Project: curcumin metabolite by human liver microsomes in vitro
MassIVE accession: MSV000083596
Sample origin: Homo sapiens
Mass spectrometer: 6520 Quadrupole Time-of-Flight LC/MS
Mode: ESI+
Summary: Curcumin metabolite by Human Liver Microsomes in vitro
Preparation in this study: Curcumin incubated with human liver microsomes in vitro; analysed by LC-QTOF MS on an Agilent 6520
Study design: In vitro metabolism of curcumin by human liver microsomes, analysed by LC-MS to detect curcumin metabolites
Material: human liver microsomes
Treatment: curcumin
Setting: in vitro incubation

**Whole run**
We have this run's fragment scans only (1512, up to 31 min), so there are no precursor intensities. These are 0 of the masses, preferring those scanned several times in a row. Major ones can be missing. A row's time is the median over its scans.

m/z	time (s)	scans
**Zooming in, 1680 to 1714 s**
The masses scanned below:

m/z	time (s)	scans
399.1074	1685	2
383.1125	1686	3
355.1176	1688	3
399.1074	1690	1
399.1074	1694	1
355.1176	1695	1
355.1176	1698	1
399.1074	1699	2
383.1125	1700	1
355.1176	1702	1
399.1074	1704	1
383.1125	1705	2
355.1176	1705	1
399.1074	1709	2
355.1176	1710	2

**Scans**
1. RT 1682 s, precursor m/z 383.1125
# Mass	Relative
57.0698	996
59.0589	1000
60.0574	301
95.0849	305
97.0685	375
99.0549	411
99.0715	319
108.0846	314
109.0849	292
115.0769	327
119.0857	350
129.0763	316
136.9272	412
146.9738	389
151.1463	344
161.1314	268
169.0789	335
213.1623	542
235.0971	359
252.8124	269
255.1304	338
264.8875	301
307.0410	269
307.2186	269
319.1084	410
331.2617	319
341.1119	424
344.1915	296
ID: Low-mass fragments fit 161.1314 C12H17+, 119.0857 C9H11+, 99.0549 C4H7N2O+, 95.0849 C7H11+, 57.0698 C4H9+.

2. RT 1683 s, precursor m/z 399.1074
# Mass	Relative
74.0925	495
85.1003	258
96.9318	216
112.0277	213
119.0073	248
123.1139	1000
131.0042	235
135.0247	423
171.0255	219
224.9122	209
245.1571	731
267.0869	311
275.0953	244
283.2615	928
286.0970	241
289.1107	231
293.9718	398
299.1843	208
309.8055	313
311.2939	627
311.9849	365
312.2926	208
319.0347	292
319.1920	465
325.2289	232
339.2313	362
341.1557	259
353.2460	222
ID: Low-mass fragments fit 85.1003 C6H13+.

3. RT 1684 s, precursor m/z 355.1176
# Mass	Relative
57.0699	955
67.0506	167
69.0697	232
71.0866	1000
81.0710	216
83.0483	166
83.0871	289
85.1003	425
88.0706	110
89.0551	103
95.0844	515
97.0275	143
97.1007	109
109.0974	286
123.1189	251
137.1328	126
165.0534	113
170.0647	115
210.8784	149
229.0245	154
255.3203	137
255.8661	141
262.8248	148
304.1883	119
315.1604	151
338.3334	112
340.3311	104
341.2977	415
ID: Ion formula probably C20H19O6+.

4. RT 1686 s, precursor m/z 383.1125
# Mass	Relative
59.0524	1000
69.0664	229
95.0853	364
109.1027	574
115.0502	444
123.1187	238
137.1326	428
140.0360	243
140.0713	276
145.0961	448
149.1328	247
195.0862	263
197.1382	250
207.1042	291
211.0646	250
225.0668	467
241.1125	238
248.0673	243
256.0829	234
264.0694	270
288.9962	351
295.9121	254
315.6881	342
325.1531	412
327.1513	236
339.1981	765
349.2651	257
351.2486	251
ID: Low-mass fragments fit 149.1328 C11H17+, 145.0961 C6H13N2O2+, 137.1326 C10H17+, 95.0853 C7H11+.

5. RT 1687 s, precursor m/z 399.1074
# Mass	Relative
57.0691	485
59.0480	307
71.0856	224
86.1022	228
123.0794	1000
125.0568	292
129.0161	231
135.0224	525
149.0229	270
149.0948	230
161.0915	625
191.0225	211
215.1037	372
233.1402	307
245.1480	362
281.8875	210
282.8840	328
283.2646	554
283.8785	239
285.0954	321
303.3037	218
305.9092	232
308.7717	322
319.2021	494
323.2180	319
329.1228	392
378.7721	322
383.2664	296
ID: Ion formula probably C21H19O8+. Some main peaks are unassigned, so the spectrum may be mixed.

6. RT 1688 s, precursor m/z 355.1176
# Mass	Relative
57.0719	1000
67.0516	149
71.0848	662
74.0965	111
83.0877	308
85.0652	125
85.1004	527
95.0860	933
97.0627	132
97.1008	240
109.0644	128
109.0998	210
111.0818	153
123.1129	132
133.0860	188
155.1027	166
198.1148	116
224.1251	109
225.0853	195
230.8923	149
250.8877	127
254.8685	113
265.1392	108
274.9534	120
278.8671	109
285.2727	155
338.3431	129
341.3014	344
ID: Low-mass fragments fit 133.0860 C6H13O3+, 97.1008 C7H13+, 95.0860 C7H11+, 85.1004 C6H13+, 85.0652 C5H9O+, 74.0965 C4H12N+, 71.0848 C5H11+. Often a marker: 133.0860 (polyethylene glycol unit); isomers are possible.

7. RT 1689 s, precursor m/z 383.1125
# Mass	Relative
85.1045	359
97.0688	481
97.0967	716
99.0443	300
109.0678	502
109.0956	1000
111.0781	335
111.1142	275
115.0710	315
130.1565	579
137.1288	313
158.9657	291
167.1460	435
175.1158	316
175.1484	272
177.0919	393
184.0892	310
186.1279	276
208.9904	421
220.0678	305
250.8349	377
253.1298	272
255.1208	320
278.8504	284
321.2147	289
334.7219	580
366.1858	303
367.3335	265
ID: Low-mass fragments fit 99.0443 C5H7O2+.

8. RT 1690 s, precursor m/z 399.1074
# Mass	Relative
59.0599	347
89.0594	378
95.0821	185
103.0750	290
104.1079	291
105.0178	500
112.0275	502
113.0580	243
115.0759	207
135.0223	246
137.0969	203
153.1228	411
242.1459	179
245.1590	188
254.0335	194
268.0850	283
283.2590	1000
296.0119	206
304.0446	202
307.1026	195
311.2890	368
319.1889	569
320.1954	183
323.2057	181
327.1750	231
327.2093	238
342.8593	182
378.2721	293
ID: Low-mass fragments fit 115.0759 C6H11O2+, 105.0178 C3H5O4+, 89.0594 C4H9O2+, 59.0599 C2H7N2+. Often a marker: 89.0594 (polyethylene glycol unit); isomers are possible.

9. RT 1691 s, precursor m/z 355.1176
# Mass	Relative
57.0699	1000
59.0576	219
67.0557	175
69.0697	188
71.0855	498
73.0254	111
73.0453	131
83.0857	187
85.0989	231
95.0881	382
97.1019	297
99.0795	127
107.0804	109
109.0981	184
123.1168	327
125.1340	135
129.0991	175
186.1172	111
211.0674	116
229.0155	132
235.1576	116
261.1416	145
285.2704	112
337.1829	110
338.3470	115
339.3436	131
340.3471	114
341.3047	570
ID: Ion formula probably C20H19O6+. Some main peaks are unassigned, so the spectrum may be mixed.

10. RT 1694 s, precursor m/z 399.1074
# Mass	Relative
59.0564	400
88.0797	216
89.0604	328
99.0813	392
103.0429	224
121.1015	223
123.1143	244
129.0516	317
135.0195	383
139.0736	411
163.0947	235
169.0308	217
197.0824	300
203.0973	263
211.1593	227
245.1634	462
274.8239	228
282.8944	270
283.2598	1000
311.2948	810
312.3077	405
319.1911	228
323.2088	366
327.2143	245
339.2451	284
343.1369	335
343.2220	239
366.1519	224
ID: Low-mass fragments fit 121.1015 C9H13+, 89.0604 C4H9O2+. Often a marker: 89.0604 (polyethylene glycol unit); isomers are possible.

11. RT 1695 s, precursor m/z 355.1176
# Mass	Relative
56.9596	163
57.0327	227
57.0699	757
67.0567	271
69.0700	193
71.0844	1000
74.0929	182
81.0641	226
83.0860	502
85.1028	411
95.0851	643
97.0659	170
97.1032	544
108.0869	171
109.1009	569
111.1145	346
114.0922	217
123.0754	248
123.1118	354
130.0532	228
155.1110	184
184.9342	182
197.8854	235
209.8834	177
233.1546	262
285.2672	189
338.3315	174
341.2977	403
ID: Low-mass fragments fit 109.1009 C8H13+, 95.0851 C7H11+, 83.0860 C6H11+, 71.0844 C5H11+, 69.0700 C5H9+, 57.0699 C4H9+, 57.0327 C3H5O+.

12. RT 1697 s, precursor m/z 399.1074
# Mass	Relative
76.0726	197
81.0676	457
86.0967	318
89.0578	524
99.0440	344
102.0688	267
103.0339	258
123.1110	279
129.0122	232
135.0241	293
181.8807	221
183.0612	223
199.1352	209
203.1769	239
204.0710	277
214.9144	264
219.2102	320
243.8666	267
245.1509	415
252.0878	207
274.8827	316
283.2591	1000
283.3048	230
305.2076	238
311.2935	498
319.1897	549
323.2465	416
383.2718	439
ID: Low-mass fragments fit 99.0440 C5H7O2+, 86.0967 C5H12N+. Often a marker: 86.0967 (leucine or isoleucine immonium); isomers are possible.

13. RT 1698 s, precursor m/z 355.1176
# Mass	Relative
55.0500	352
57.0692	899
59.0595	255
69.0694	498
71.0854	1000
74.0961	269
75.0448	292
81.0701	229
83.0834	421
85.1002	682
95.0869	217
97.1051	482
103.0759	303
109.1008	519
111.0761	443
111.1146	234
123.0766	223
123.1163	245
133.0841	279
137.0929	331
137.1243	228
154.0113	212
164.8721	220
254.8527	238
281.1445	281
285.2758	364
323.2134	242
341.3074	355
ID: Ion formula probably C20H19O6+. Some main peaks are unassigned, so the spectrum may be mixed.

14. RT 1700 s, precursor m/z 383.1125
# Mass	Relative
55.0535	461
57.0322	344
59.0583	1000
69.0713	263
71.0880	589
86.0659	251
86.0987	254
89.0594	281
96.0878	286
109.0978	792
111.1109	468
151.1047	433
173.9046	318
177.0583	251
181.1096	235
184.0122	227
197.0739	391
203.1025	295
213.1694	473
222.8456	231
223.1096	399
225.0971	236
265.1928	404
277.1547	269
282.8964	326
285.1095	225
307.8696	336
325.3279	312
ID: Low-mass fragments fit 89.0594 C4H9O2+, 55.0535 C4H7+. Often a marker: 89.0594 (polyethylene glycol unit); isomers are possible.

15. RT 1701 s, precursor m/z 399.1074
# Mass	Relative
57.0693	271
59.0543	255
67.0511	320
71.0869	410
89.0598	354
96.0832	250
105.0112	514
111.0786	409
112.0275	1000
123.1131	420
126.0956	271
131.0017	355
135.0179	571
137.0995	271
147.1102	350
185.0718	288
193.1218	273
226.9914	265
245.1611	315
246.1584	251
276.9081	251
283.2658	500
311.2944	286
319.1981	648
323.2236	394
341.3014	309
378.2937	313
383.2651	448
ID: Low-mass fragments fit 89.0598 C4H9O2+, 57.0693 C4H9+. Often a marker: 89.0598 (polyethylene glycol unit); isomers are possible.

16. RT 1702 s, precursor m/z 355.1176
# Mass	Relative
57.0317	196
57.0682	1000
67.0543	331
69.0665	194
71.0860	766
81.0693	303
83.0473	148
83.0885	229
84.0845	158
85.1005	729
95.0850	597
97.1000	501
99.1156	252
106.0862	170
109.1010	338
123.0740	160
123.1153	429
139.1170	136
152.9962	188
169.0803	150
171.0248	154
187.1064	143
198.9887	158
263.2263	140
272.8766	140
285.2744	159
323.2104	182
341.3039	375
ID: Ion formula probably C20H19O6+. Some main peaks are unassigned, so the spectrum may be mixed.

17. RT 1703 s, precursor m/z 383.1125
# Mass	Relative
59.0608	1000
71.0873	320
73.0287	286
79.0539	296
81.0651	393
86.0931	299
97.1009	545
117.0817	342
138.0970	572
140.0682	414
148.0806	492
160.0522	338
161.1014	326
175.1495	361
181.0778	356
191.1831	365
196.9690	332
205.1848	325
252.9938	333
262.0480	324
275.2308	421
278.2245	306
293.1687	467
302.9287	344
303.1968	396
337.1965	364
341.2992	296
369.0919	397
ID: Low-mass fragments fit 97.1009 C7H13+, 79.0539 C6H7+, 73.0287 C3H5O2+, 59.0608 C2H7N2+.

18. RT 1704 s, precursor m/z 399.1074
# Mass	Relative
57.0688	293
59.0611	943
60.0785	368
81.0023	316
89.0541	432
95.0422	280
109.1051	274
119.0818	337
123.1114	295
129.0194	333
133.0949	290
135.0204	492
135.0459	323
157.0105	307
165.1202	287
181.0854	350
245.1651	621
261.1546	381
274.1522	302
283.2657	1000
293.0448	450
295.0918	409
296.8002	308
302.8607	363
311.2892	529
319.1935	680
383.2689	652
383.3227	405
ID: Low-mass fragments fit 59.0611 C2H7N2+, 57.0688 C4H9+.

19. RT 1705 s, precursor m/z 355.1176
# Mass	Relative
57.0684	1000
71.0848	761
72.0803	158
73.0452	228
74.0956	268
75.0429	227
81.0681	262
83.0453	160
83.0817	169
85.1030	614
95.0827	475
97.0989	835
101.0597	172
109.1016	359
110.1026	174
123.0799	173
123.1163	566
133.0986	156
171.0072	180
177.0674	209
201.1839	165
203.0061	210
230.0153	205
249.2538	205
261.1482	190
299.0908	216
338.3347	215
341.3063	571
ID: Low-mass fragments fit 123.1163 C9H15+, 109.1016 C8H13+, 101.0597 C5H9O2+, 75.0429 C3H7O2+, 74.0956 C4H12N+, 72.0803 C4H10N+, 71.0848 C5H11+.

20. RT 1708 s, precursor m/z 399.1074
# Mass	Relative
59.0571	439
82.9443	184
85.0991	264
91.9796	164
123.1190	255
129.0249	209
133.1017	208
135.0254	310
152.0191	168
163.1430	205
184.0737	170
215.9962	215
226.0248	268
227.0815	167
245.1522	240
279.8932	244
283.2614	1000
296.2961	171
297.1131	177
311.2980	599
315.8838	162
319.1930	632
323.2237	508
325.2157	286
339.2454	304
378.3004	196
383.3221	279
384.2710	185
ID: Low-mass fragments fit 163.1430 C7H19N2O2+, 133.1017 C10H13+.

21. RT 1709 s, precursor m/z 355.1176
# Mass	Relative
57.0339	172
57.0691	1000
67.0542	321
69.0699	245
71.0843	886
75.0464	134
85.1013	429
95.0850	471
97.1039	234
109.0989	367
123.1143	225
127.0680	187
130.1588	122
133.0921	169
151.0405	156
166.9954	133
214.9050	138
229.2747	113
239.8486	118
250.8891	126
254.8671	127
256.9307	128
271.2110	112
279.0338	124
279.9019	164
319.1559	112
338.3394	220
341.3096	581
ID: Ion formula probably C20H19O6+. Some main peaks are unassigned, so the spectrum may be mixed.

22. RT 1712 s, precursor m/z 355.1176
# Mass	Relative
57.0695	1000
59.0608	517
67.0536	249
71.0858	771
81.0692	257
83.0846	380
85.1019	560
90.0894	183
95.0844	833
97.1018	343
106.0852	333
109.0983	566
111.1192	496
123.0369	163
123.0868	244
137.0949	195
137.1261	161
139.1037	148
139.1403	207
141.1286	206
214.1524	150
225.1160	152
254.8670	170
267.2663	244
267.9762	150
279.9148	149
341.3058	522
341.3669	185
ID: Ion formula probably C20H19O6+. Some main peaks are unassigned, so the spectrum may be mixed.

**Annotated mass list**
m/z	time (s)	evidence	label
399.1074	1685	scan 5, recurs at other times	tentatively C21H19O8+ (the spectrum may be mixed) (perhaps background, or a peak's tail)
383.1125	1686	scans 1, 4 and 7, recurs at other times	not assigned (perhaps background, or a peak's tail)
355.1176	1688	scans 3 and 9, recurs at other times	tentatively C20H19O6+ (perhaps background, or a peak's tail)
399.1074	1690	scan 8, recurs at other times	not assigned (perhaps background, or a peak's tail)
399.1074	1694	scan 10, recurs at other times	not assigned (perhaps background, or a peak's tail)
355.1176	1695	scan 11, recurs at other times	not assigned (perhaps background, or a peak's tail)
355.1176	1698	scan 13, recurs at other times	tentatively C20H19O6+ (the spectrum may be mixed) (perhaps background, or a peak's tail)
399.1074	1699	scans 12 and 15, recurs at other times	not assigned (perhaps background, or a peak's tail)
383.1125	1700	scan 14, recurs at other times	not assigned (perhaps background, or a peak's tail)
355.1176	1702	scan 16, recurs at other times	tentatively C20H19O6+ (the spectrum may be mixed) (perhaps background, or a peak's tail)
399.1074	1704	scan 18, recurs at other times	not assigned (perhaps background, or a peak's tail)
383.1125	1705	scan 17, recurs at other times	not assigned (perhaps background, or a peak's tail)
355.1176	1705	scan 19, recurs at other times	not assigned (perhaps background, or a peak's tail)
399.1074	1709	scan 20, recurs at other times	not assigned (perhaps background, or a peak's tail)
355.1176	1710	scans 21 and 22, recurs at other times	tentatively C20H19O6+ (the spectrum may be mixed) (perhaps background, or a peak's tail)